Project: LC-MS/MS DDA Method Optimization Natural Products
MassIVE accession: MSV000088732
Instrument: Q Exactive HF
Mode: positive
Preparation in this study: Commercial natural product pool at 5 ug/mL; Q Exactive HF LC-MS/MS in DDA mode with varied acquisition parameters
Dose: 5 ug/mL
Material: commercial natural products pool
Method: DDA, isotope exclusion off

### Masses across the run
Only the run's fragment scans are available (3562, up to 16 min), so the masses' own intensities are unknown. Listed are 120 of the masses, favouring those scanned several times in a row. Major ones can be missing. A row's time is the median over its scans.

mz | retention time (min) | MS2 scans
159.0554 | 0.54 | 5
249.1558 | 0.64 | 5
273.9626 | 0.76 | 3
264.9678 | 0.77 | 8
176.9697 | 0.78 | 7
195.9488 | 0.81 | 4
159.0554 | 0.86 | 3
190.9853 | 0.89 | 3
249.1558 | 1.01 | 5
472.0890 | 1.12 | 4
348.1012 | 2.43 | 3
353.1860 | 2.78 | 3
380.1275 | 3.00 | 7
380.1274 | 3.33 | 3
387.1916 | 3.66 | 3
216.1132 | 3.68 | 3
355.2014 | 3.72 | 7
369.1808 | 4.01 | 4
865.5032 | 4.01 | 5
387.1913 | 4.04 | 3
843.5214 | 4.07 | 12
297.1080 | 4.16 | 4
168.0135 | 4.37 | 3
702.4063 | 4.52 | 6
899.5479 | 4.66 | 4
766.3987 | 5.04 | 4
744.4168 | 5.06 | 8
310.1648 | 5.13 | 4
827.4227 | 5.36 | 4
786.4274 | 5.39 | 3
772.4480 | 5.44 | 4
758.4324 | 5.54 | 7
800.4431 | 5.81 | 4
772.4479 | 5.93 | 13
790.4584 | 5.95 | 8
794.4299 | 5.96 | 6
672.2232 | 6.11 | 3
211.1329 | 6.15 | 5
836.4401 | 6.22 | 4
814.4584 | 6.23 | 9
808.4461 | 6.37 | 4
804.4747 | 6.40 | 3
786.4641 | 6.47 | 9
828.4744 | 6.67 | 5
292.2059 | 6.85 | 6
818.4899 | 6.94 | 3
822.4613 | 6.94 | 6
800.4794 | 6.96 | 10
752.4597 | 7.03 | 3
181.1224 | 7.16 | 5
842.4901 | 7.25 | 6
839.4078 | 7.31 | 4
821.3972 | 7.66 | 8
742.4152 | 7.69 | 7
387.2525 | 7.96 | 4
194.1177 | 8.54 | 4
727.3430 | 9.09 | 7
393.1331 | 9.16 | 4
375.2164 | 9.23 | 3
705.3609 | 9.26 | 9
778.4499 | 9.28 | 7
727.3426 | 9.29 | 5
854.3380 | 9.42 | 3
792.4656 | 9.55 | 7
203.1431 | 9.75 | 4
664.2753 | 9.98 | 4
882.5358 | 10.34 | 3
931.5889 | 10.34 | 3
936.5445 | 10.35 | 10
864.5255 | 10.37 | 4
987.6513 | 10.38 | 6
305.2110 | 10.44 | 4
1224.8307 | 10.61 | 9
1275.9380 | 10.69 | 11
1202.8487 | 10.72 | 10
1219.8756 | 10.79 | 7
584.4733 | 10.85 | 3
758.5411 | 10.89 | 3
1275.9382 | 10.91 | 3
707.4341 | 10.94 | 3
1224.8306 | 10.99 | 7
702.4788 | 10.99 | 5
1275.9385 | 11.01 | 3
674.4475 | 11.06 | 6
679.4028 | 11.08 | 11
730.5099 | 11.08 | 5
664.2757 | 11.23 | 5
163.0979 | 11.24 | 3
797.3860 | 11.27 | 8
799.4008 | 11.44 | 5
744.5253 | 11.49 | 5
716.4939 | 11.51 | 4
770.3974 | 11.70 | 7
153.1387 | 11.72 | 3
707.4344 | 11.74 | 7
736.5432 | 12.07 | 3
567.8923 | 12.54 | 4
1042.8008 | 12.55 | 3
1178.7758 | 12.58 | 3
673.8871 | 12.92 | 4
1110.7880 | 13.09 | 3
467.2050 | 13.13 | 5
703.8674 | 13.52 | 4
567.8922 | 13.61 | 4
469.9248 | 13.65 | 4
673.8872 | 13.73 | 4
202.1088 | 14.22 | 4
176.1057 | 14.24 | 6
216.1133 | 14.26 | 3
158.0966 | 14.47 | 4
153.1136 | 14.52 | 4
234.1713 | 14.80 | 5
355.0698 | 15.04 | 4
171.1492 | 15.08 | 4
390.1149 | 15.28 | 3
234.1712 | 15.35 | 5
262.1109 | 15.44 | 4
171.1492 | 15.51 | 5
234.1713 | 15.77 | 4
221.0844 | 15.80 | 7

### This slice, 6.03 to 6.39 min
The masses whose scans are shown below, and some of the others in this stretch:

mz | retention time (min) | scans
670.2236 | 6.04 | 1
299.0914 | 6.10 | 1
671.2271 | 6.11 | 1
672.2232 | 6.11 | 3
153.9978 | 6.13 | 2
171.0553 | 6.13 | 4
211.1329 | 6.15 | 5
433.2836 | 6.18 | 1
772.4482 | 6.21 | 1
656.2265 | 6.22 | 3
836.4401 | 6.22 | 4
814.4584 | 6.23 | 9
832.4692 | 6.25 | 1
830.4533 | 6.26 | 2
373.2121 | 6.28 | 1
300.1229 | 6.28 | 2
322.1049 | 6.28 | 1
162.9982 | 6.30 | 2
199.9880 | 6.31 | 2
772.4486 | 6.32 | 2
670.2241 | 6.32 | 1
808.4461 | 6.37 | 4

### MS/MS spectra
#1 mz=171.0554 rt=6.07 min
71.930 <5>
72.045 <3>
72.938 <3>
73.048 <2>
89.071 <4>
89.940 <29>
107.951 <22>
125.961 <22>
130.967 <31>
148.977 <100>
Best ion formula, uncertain: C10H7N2O+. Possibly formed in the source. Much of the strong signal is not assigned to this ion.

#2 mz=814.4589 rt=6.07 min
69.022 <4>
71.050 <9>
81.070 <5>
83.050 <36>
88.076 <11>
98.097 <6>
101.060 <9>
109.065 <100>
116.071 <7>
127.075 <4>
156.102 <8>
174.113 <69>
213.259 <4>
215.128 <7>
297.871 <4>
Ion C41H68NO15+, likely [M+H]+ of C41H67NO15; structure open. Likely class: Carboxylic acids and derivatives.
Candidates for C41H67NO15 [M+H]+, with the chance of each: Leucomycin V, 3-acetate 4B-butanoate, CCCC(=O)OC1C(C)OC(OC2C(C)OC(OC3C(CC=O)CC(C)C(O)C=CC=CCC(C)OC(=O)CC(OC(C)=O)C3OC)C(O)C2N(C)C)CC1(C)O (0.19) | midecamycin, CCC(=O)OC1CC(=O)OC(C)CC=CC=CC(O)C(C)CC(CC=O)C(OC2OC(C)C(OC3CC(C)(O)C(OC(=O)CC)C(C)O3)C(N(C)C)C2O)C1OC (0.13) | CCCC(=O)OC1C(C)OC(OC2C(C)OC(OC3C(CC=O)CC(C)C(OC(C)=O)C=CC=CCC(C)OC(=O)CC(O)C3OC)C(O)C2N(C)C)CC1(C)O (0.07) | COC1C(OC(C)=O)CC(=O)OC(C)CC=CC=CC(O)C(C)CC(CC=O)C1OC1OC(C)C(OC2CC(C)(O)C(OC(=O)C(C)C)C(C)O2)C(N(C)C)C1O (in silico) (0.07) | CCCC(=O)OC1(C)CC(OC2C(C)OC(OC3C(CC=O)CC(C)C(O)C=CC=CCC(C)OC(=O)CC(OC(C)=O)C3OC)C(O)C2N(C)C)OC(C)C1O (0.06) | something else (0.48)
Assigned peaks: 71.050 = C4H7O+ | 81.070 = C6H9+ | 83.050 = C5H7O+ | 88.076 = C4H10NO+ | 98.097 = C6H12N+ | 101.060 = C5H9O2+ | 109.065 = C7H9O+ | 116.071 = C5H10NO2+ | 156.102 = C8H14NO2+ | 174.113 = C8H16NO3+ | 215.128 = C11H19O4+

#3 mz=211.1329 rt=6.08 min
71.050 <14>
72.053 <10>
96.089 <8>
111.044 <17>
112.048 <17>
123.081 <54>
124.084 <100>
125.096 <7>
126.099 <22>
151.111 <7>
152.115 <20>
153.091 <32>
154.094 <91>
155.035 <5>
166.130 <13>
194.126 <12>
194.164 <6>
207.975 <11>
The ion is C12H19O3+. This scan alone may not settle the call. Much of the strong signal is not assigned to this ion.

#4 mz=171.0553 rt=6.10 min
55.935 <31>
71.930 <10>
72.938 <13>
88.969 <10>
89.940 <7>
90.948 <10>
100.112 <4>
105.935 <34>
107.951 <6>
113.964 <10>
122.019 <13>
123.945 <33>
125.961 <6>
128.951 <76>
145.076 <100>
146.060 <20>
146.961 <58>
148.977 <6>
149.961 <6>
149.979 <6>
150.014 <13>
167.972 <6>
Best ion formula, uncertain: C10H7N2O+. Possibly formed in the source. Much of the strong signal is not assigned to this ion.

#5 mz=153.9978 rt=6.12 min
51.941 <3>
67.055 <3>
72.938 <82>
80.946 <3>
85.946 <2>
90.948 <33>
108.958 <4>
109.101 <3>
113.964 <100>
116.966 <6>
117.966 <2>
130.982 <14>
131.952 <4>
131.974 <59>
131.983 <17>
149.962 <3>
Reads as inorganic or metal-containing ion.

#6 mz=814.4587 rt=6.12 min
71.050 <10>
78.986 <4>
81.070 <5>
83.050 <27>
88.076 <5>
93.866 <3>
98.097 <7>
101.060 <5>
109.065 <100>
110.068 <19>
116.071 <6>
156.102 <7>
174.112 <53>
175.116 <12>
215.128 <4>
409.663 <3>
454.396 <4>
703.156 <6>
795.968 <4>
Ion C41H68NO15+, likely [M+H]+ of C41H67NO15; structure open. Likely class: Carboxylic acids and derivatives.
Candidates for C41H67NO15 [M+H]+, with the chance of each: Leucomycin V, 3-acetate 4B-butanoate, CCCC(=O)OC1C(C)OC(OC2C(C)OC(OC3C(CC=O)CC(C)C(O)C=CC=CCC(C)OC(=O)CC(OC(C)=O)C3OC)C(O)C2N(C)C)CC1(C)O (0.19) | midecamycin, CCC(=O)OC1CC(=O)OC(C)CC=CC=CC(O)C(C)CC(CC=O)C(OC2OC(C)C(OC3CC(C)(O)C(OC(=O)CC)C(C)O3)C(N(C)C)C2O)C1OC (0.13) | CCCC(=O)OC1C(C)OC(OC2C(C)OC(OC3C(CC=O)CC(C)C(OC(C)=O)C=CC=CCC(C)OC(=O)CC(O)C3OC)C(O)C2N(C)C)CC1(C)O (0.07) | COC1C(OC(C)=O)CC(=O)OC(C)CC=CC=CC(O)C(C)CC(CC=O)C1OC1OC(C)C(OC2CC(C)(O)C(OC(=O)C(C)C)C(C)O2)C(N(C)C)C1O (in silico) (0.07) | CCCC(=O)OC1(C)CC(OC2C(C)OC(OC3C(CC=O)CC(C)C(O)C=CC=CCC(C)OC(=O)CC(OC(C)=O)C3OC)C(O)C2N(C)C)OC(C)C1O (0.06) | something else (0.48)
Assigned peaks: 71.050 = C4H7O+ | 81.070 = C6H9+ | 83.050 = C5H7O+ | 88.076 = C4H10NO+ | 98.097 = C6H12N+ | 101.060 = C5H9O2+ | 109.065 = C7H9O+ | 116.071 = C5H10NO2+ | 156.102 = C8H14NO2+ | 174.112 = C8H16NO3+ | 215.128 = C11H19O4+

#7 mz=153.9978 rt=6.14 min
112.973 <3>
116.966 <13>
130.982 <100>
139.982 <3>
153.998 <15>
Reads as inorganic or metal-containing ion.

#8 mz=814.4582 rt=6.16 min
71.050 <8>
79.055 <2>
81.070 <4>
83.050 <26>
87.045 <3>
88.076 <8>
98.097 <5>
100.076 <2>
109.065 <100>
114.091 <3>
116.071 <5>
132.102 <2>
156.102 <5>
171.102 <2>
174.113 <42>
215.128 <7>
Ion C41H68NO15+, likely [M+H]+ of C41H67NO15; structure open. Likely class: Carboxylic acids and derivatives.
Candidates for C41H67NO15 [M+H]+, with the chance of each: Leucomycin V, 3-acetate 4B-butanoate, CCCC(=O)OC1C(C)OC(OC2C(C)OC(OC3C(CC=O)CC(C)C(O)C=CC=CCC(C)OC(=O)CC(OC(C)=O)C3OC)C(O)C2N(C)C)CC1(C)O (0.19) | midecamycin, CCC(=O)OC1CC(=O)OC(C)CC=CC=CC(O)C(C)CC(CC=O)C(OC2OC(C)C(OC3CC(C)(O)C(OC(=O)CC)C(C)O3)C(N(C)C)C2O)C1OC (0.13) | CCCC(=O)OC1C(C)OC(OC2C(C)OC(OC3C(CC=O)CC(C)C(OC(C)=O)C=CC=CCC(C)OC(=O)CC(O)C3OC)C(O)C2N(C)C)CC1(C)O (0.07) | COC1C(OC(C)=O)CC(=O)OC(C)CC=CC=CC(O)C(C)CC(CC=O)C1OC1OC(C)C(OC2CC(C)(O)C(OC(=O)C(C)C)C(C)O2)C(N(C)C)C1O (in silico) (0.07) | CCCC(=O)OC1(C)CC(OC2C(C)OC(OC3C(CC=O)CC(C)C(O)C=CC=CCC(C)OC(=O)CC(OC(C)=O)C3OC)C(O)C2N(C)C)OC(C)C1O (0.06) | something else (0.48)
Assigned peaks: 71.050 = C4H7O+ | 83.050 = C5H7O+ | 88.076 = C4H10NO+ | 98.097 = C6H12N+ | 109.065 = C7H9O+ | 116.071 = C5H10NO2+ | 156.102 = C8H14NO2+ | 174.113 = C8H16NO3+ | 215.128 = C11H19O4+

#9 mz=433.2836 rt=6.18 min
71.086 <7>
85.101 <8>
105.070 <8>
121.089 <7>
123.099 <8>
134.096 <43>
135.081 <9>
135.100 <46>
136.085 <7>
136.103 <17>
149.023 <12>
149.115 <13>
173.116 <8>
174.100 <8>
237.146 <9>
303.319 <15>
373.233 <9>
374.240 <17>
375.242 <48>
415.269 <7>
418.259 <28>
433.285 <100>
Fragments with one fitting formula: 149.023 C8H5O3+, 135.081 C9H11O+, 134.096 C9H12N+, 105.070 C8H9+, 85.101 C6H13+, 71.086 C5H11+.

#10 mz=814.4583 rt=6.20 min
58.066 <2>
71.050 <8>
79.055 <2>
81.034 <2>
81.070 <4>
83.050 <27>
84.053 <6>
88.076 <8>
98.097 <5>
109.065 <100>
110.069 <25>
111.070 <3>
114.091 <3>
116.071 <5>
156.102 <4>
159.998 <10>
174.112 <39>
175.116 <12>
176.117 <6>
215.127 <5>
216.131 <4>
Ion C41H68NO15+, likely [M+H]+ of C41H67NO15; structure open. Likely class: Carboxylic acids and derivatives.
Candidates for C41H67NO15 [M+H]+, with the chance of each: Leucomycin V, 3-acetate 4B-butanoate, CCCC(=O)OC1C(C)OC(OC2C(C)OC(OC3C(CC=O)CC(C)C(O)C=CC=CCC(C)OC(=O)CC(OC(C)=O)C3OC)C(O)C2N(C)C)CC1(C)O (0.19) | midecamycin, CCC(=O)OC1CC(=O)OC(C)CC=CC=CC(O)C(C)CC(CC=O)C(OC2OC(C)C(OC3CC(C)(O)C(OC(=O)CC)C(C)O3)C(N(C)C)C2O)C1OC (0.13) | CCCC(=O)OC1C(C)OC(OC2C(C)OC(OC3C(CC=O)CC(C)C(OC(C)=O)C=CC=CCC(C)OC(=O)CC(O)C3OC)C(O)C2N(C)C)CC1(C)O (0.07) | COC1C(OC(C)=O)CC(=O)OC(C)CC=CC=CC(O)C(C)CC(CC=O)C1OC1OC(C)C(OC2CC(C)(O)C(OC(=O)C(C)C)C(C)O2)C(N(C)C)C1O (in silico) (0.07) | CCCC(=O)OC1(C)CC(OC2C(C)OC(OC3C(CC=O)CC(C)C(O)C=CC=CCC(C)OC(=O)CC(OC(C)=O)C3OC)C(O)C2N(C)C)OC(C)C1O (0.06) | something else (0.48)
Assigned peaks: 71.050 = C4H7O+ | 83.050 = C5H7O+ | 88.076 = C4H10NO+ | 98.097 = C6H12N+ | 109.065 = C7H9O+ | 116.071 = C5H10NO2+ | 174.112 = C8H16NO3+ | 215.127 = C11H19O4+

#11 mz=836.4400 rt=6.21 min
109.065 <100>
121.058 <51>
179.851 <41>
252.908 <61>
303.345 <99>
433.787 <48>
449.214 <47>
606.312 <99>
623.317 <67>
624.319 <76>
Elutes with scan 2, and together they fit one molecule, C41H67NO15, as [M+H]+ there and [M+Na]+ here. Tentatively midecamycin, CCC(=O)OC1CC(=O)OC(C)CC=CC=CC(O)C(C)CC(CC=O)C(OC2OC(C)C(OC3CC(C)(O)C(OC(=O)CC)C(C)O3)C(N(C)C)C2O)C1OC or a related isomer (C41H67NO15, [M+Na]+).

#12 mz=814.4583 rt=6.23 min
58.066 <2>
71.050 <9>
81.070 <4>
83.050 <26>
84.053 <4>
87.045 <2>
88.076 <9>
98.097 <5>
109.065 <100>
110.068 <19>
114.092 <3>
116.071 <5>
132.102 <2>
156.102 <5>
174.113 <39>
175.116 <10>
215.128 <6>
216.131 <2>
Comes out with scan 11, and the two masses fit one molecule, C41H67NO15, as [M+Na]+ there and [M+H]+ here. That would make the ion C41H68NO15+.
Candidates for C41H67NO15 [M+H]+, with the chance of each: Leucomycin V, 3-acetate 4B-butanoate, CCCC(=O)OC1C(C)OC(OC2C(C)OC(OC3C(CC=O)CC(C)C(O)C=CC=CCC(C)OC(=O)CC(OC(C)=O)C3OC)C(O)C2N(C)C)CC1(C)O (0.19) | midecamycin, CCC(=O)OC1CC(=O)OC(C)CC=CC=CC(O)C(C)CC(CC=O)C(OC2OC(C)C(OC3CC(C)(O)C(OC(=O)CC)C(C)O3)C(N(C)C)C2O)C1OC (0.13) | CCCC(=O)OC1C(C)OC(OC2C(C)OC(OC3C(CC=O)CC(C)C(OC(C)=O)C=CC=CCC(C)OC(=O)CC(O)C3OC)C(O)C2N(C)C)CC1(C)O (0.07) | COC1C(OC(C)=O)CC(=O)OC(C)CC=CC=CC(O)C(C)CC(CC=O)C1OC1OC(C)C(OC2CC(C)(O)C(OC(=O)C(C)C)C(C)O2)C(N(C)C)C1O (in silico) (0.07) | CCCC(=O)OC1(C)CC(OC2C(C)OC(OC3C(CC=O)CC(C)C(O)C=CC=CCC(C)OC(=O)CC(OC(C)=O)C3OC)C(O)C2N(C)C)OC(C)C1O (0.06) | something else (0.48)
Assigned peaks: 71.050 = C4H7O+ | 83.050 = C5H7O+ | 88.076 = C4H10NO+ | 98.097 = C6H12N+ | 109.065 = C7H9O+ | 116.071 = C5H10NO2+ | 156.102 = C8H14NO2+ | 174.113 = C8H16NO3+ | 215.128 = C11H19O4+

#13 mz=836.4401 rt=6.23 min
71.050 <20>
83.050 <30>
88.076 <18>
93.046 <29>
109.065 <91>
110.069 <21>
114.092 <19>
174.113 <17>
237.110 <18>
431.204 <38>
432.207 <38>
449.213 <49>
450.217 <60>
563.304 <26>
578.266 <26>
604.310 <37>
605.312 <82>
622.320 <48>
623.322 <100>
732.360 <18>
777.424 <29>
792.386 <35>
Comes out with scan 2, and the two masses fit one molecule, C41H67NO15, as [M+H]+ there and [M+Na]+ here. That would make the ion C41H67NNaO15+.
Assigned peaks: 71.050 = C4H7O+ | 83.050 = C5H7O+ | 88.076 = C4H10NO+ | 109.065 = C7H9O+ | 114.092 = C6H12NO+ | 174.113 = C8H16NO3+ | 237.110 = C11H18NaO4+ | 431.204 = C22H32NaO7+ | 432.207 = C16H34NO12+ | 449.213 = C31H29O3+ | 563.304 = C25H48NaO12+ | 604.310 = C30H47NNaO10+ | 622.320 = C30H49NNaO11+

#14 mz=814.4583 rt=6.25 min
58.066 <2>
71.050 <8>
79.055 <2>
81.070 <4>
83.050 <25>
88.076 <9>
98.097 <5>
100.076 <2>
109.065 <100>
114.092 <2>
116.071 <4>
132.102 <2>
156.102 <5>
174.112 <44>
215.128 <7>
Appears at about the same time as scan 11, and the two masses fit one molecule, C41H67NO15, as [M+Na]+ there and [M+H]+ here. The ion is then C41H68NO15+.
Candidates for C41H67NO15 [M+H]+, with the chance of each: Leucomycin V, 3-acetate 4B-butanoate, CCCC(=O)OC1C(C)OC(OC2C(C)OC(OC3C(CC=O)CC(C)C(O)C=CC=CCC(C)OC(=O)CC(OC(C)=O)C3OC)C(O)C2N(C)C)CC1(C)O (0.19) | midecamycin, CCC(=O)OC1CC(=O)OC(C)CC=CC=CC(O)C(C)CC(CC=O)C(OC2OC(C)C(OC3CC(C)(O)C(OC(=O)CC)C(C)O3)C(N(C)C)C2O)C1OC (0.13) | CCCC(=O)OC1C(C)OC(OC2C(C)OC(OC3C(CC=O)CC(C)C(OC(C)=O)C=CC=CCC(C)OC(=O)CC(O)C3OC)C(O)C2N(C)C)CC1(C)O (0.07) | COC1C(OC(C)=O)CC(=O)OC(C)CC=CC=CC(O)C(C)CC(CC=O)C1OC1OC(C)C(OC2CC(C)(O)C(OC(=O)C(C)C)C(C)O2)C(N(C)C)C1O (in silico) (0.07) | CCCC(=O)OC1(C)CC(OC2C(C)OC(OC3C(CC=O)CC(C)C(O)C=CC=CCC(C)OC(=O)CC(OC(C)=O)C3OC)C(O)C2N(C)C)OC(C)C1O (0.06) | something else (0.48)
Assigned peaks: 71.050 = C4H7O+ | 83.050 = C5H7O+ | 88.076 = C4H10NO+ | 98.097 = C6H12N+ | 109.065 = C7H9O+ | 116.071 = C5H10NO2+ | 156.102 = C8H14NO2+ | 174.112 = C8H16NO3+ | 215.128 = C11H19O4+

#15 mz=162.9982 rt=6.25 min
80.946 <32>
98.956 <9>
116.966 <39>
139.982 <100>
Reads as inorganic or metal-containing ion.

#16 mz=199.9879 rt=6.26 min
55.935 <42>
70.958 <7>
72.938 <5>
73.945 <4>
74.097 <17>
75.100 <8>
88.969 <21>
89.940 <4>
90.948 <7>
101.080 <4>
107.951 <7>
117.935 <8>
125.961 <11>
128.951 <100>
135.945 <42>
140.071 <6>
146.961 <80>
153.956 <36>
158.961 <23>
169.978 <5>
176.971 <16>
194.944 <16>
Reads as inorganic or metal-containing ion.

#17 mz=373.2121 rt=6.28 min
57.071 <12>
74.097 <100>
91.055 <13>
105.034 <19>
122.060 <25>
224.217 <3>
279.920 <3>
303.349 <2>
Best ion formula, uncertain: C21H29N2O4+.
Assigned peaks: 57.071 = C4H9+ | 74.097 = C4H12N+ | 91.055 = C7H7+ | 105.034 = C7H5O+ | 122.060 = C7H8NO+

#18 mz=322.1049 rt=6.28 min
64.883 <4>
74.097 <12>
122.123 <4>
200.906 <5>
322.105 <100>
The ion is C17H17NNaO4+. Another ion of the same compound would help confirm this.

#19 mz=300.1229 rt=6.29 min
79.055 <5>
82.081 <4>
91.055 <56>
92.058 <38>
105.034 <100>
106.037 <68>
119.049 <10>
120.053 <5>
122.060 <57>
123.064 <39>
Likely Bz-RS-ISer(3-Ph)-Ome, COC(=O)C(O)C(NC(=O)c1ccccc1)c1ccccc1 (C17H17NO4, [M+H]+). Likely class: Benzene and substituted derivatives.
Candidates for C17H17NO4 [M+H]+, with the chance of each: Bz-RS-ISer(3-Ph)-Ome, COC(=O)C(O)C(NC(=O)c1ccccc1)c1ccccc1 (0.74) | something else (0.26)
Assigned peaks: 79.055 = C6H7+ from *c1ccccc1 | 91.055 = C7H7+ benzyl/tropylium | 105.034 = C7H5O+ benzoyl | 119.049 = C8H7O+ | 122.060 = C7H8NO+ from *NC(=O)c1ccccc1

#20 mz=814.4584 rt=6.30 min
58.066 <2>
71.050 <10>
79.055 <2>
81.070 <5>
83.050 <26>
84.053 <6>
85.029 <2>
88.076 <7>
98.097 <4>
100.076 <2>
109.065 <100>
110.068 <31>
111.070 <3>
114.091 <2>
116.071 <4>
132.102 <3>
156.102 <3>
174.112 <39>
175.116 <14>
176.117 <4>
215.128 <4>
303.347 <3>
Elutes with scan 11, and together they fit one molecule, C41H67NO15, as [M+Na]+ there and [M+H]+ here. The ion is then C41H68NO15+.
Candidates for C41H67NO15 [M+H]+, with the chance of each: Leucomycin V, 3-acetate 4B-butanoate, CCCC(=O)OC1C(C)OC(OC2C(C)OC(OC3C(CC=O)CC(C)C(O)C=CC=CCC(C)OC(=O)CC(OC(C)=O)C3OC)C(O)C2N(C)C)CC1(C)O (0.19) | midecamycin, CCC(=O)OC1CC(=O)OC(C)CC=CC=CC(O)C(C)CC(CC=O)C(OC2OC(C)C(OC3CC(C)(O)C(OC(=O)CC)C(C)O3)C(N(C)C)C2O)C1OC (0.13) | CCCC(=O)OC1C(C)OC(OC2C(C)OC(OC3C(CC=O)CC(C)C(OC(C)=O)C=CC=CCC(C)OC(=O)CC(O)C3OC)C(O)C2N(C)C)CC1(C)O (0.07) | COC1C(OC(C)=O)CC(=O)OC(C)CC=CC=CC(O)C(C)CC(CC=O)C1OC1OC(C)C(OC2CC(C)(O)C(OC(=O)C(C)C)C(C)O2)C(N(C)C)C1O (in silico) (0.07) | CCCC(=O)OC1(C)CC(OC2C(C)OC(OC3C(CC=O)CC(C)C(O)C=CC=CCC(C)OC(=O)CC(OC(C)=O)C3OC)C(O)C2N(C)C)OC(C)C1O (0.06) | something else (0.48)
Assigned peaks: 71.050 = C4H7O+ | 81.070 = C6H9+ | 83.050 = C5H7O+ | 88.076 = C4H10NO+ | 109.065 = C7H9O+ | 116.071 = C5H10NO2+ | 174.112 = C8H16NO3+ | 215.128 = C11H19O4+

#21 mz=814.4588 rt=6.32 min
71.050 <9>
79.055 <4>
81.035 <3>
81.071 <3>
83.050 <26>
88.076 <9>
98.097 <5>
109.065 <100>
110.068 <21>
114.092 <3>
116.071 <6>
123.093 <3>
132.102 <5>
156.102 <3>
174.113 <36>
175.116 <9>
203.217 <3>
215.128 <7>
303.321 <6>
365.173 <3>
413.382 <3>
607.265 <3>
Comes out with scan 11, and the two masses fit one molecule, C41H67NO15, as [M+Na]+ there and [M+H]+ here. The ion is then C41H68NO15+.
Candidates for C41H67NO15 [M+H]+, with the chance of each: Leucomycin V, 3-acetate 4B-butanoate, CCCC(=O)OC1C(C)OC(OC2C(C)OC(OC3C(CC=O)CC(C)C(O)C=CC=CCC(C)OC(=O)CC(OC(C)=O)C3OC)C(O)C2N(C)C)CC1(C)O (0.19) | midecamycin, CCC(=O)OC1CC(=O)OC(C)CC=CC=CC(O)C(C)CC(CC=O)C(OC2OC(C)C(OC3CC(C)(O)C(OC(=O)CC)C(C)O3)C(N(C)C)C2O)C1OC (0.13) | CCCC(=O)OC1C(C)OC(OC2C(C)OC(OC3C(CC=O)CC(C)C(OC(C)=O)C=CC=CCC(C)OC(=O)CC(O)C3OC)C(O)C2N(C)C)CC1(C)O (0.07) | COC1C(OC(C)=O)CC(=O)OC(C)CC=CC=CC(O)C(C)CC(CC=O)C1OC1OC(C)C(OC2CC(C)(O)C(OC(=O)C(C)C)C(C)O2)C(N(C)C)C1O (in silico) (0.07) | CCCC(=O)OC1(C)CC(OC2C(C)OC(OC3C(CC=O)CC(C)C(O)C=CC=CCC(C)OC(=O)CC(OC(C)=O)C3OC)C(O)C2N(C)C)OC(C)C1O (0.06) | something else (0.48)
Assigned peaks: 71.050 = C4H7O+ | 83.050 = C5H7O+ | 88.076 = C4H10NO+ | 98.097 = C6H12N+ | 109.065 = C7H9O+ | 116.071 = C5H10NO2+ | 132.102 = C6H14NO2+ | 174.113 = C8H16NO3+ | 215.128 = C11H19O4+

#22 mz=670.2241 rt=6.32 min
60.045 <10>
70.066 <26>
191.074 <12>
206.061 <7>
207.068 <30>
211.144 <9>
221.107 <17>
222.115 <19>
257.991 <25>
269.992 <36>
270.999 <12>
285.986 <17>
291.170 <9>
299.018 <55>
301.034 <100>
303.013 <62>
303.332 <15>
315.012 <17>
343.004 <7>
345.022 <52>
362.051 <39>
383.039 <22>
Tentatively CC(C)CC1C(=O)N2CCCC2C2(O)OC(NC(=O)C3C=C4c5cccc6[nH]c(Br)c(c56)CC4[N+](C)([O-])C3)(C(C)C)C(=O)N12 or a related isomer (C32H40BrN5O6, [M+H]+). Likely class: Ergoline and derivatives.
Candidates for C32H40BrN5O6 [M+H]+, with the chance of each: CC(C)CC1C(=O)N2CCCC2C2(O)OC(NC(=O)C3C=C4c5cccc6[nH]c(Br)c(c56)CC4[N+](C)([O-])C3)(C(C)C)C(=O)N12 (0.23) | CCC(C)C1C(=O)N2CCCC2C2(O)OC(NC(=O)C3C=C4c5cccc6[nH]c(Br)c(c56)CC4[N+](C)([O-])C3)(C(C)C)C(=O)N12 (in silico) (0.05) | CC(C)CC1C(=O)N2CCCC2C2(O)OC(NC(=O)C3(O)C=C4c5cccc6[nH]c(Br)c(c56)CC4N(C)C3)(C(C)C)C(=O)N12 (0.05) | something else (0.67)
Assigned peaks: 60.045 = C2H6NO+ | 70.066 = C4H8N+ | 191.074 = C14H9N+• | 206.061 = C14H8NO+ | 207.068 = C14H9NO+• | 211.144 = C11H19N2O2+ | 222.115 = C15H14N2+• | 269.992 = C14H9BrN+ | 285.986 = C14H9BrNO+ | 299.018 = C15H12BrN2+ | 301.034 = C15H14BrN2+ | 303.013 = C14H12BrN2O+ | 315.012 = C13H10BrN5+• | 343.004 = C11H12BrN4O4+ | 362.051 = C16H17BrN3O2+ | 383.039 = C19H16BrN2O2+

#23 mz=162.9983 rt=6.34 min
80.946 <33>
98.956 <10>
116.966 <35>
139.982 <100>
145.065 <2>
Reads as inorganic or metal-containing ion.

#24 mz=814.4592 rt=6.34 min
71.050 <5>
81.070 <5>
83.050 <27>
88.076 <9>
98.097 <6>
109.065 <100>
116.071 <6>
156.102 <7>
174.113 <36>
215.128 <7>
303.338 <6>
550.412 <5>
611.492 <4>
Appears at about the same time as scan 11, and the two masses fit one molecule, C41H67NO15, as [M+Na]+ there and [M+H]+ here. So this ion is probably C41H68NO15+.
Candidates for C41H67NO15 [M+H]+, with the chance of each: Leucomycin V, 3-acetate 4B-butanoate, CCCC(=O)OC1C(C)OC(OC2C(C)OC(OC3C(CC=O)CC(C)C(O)C=CC=CCC(C)OC(=O)CC(OC(C)=O)C3OC)C(O)C2N(C)C)CC1(C)O (0.19) | midecamycin, CCC(=O)OC1CC(=O)OC(C)CC=CC=CC(O)C(C)CC(CC=O)C(OC2OC(C)C(OC3CC(C)(O)C(OC(=O)CC)C(C)O3)C(N(C)C)C2O)C1OC (0.13) | CCCC(=O)OC1C(C)OC(OC2C(C)OC(OC3C(CC=O)CC(C)C(OC(C)=O)C=CC=CCC(C)OC(=O)CC(O)C3OC)C(O)C2N(C)C)CC1(C)O (0.07) | COC1C(OC(C)=O)CC(=O)OC(C)CC=CC=CC(O)C(C)CC(CC=O)C1OC1OC(C)C(OC2CC(C)(O)C(OC(=O)C(C)C)C(C)O2)C(N(C)C)C1O (in silico) (0.07) | CCCC(=O)OC1(C)CC(OC2C(C)OC(OC3C(CC=O)CC(C)C(O)C=CC=CCC(C)OC(=O)CC(OC(C)=O)C3OC)C(O)C2N(C)C)OC(C)C1O (0.06) | something else (0.48)
Assigned peaks: 71.050 = C4H7O+ | 81.070 = C6H9+ | 83.050 = C5H7O+ | 88.076 = C4H10NO+ | 98.097 = C6H12N+ | 109.065 = C7H9O+ | 116.071 = C5H10NO2+ | 156.102 = C8H14NO2+ | 174.113 = C8H16NO3+ | 215.128 = C11H19O4+ | 550.412 = C32H56NO6+

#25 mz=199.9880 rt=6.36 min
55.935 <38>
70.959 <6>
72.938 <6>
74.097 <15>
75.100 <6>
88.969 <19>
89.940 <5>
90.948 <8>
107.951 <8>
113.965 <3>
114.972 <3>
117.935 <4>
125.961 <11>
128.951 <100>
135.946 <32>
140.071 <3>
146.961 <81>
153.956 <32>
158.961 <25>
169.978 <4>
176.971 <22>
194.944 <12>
Reads as inorganic or metal-containing ion.

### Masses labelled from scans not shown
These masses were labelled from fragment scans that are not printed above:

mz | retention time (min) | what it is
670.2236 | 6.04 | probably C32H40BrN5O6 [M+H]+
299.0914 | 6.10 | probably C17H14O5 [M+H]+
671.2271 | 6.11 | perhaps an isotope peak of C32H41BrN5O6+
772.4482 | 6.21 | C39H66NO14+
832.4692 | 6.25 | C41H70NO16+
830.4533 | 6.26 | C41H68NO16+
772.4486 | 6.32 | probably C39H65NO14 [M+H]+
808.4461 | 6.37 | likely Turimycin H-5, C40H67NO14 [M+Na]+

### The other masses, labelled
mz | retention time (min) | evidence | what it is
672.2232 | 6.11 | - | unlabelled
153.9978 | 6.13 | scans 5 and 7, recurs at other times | probably an inorganic or metal-containing ion (perhaps background, or a peak's tail)
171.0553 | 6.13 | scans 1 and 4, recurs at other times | tentatively C10H7N2O+ (the spectrum may be mixed) (perhaps background, or a peak's tail)
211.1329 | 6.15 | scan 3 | probably C12H19O3+ (the spectrum may be mixed)
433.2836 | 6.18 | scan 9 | unlabelled
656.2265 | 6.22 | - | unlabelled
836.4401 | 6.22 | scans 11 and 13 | tentatively midecamycin or an isomer, C41H67NO15 [M+Na]+
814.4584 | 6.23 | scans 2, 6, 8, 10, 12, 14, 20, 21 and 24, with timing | probably [M+H]+ of the molecule that gives 836.4401 (tentatively midecamycin or an isomer)
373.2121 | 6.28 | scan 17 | tentatively C21H29N2O4+
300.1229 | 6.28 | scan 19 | likely Bz-RS-ISer(3-Ph)-Ome, C17H17NO4 [M+H]+
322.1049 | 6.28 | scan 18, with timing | probably [M+Na]+ of the molecule that gives 300.1229 (likely Bz-RS-ISer(3-Ph)-Ome)
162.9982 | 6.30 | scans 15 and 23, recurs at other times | probably an inorganic or metal-containing ion (perhaps background, or a peak's tail)
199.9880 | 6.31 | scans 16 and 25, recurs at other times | probably an inorganic or metal-containing ion (perhaps background, or a peak's tail)
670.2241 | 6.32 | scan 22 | tentatively CC(C)CC1C(=O)N2CCCC2C2(O)OC(NC(=O)C3C=C4c5cccc6[nH]c(Br)c(c56)CC4[N+](C)([O-])C3)(C(C)C)C(=O)N12 or an isomer, C32H40BrN5O6 [M+H]+

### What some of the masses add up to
- At 6.22 min, 2 masses probably come from one molecule, tentatively midecamycin or an isomer (C41H67NO15): 836.4401 [M+Na]+ and 814.4584 [M+H]+.
- At 6.28 min, 2 masses probably come from one molecule, likely Bz-RS-ISer(3-Ph)-Ome (C17H17NO4): 300.1229 [M+H]+ and 322.1049 [M+Na]+.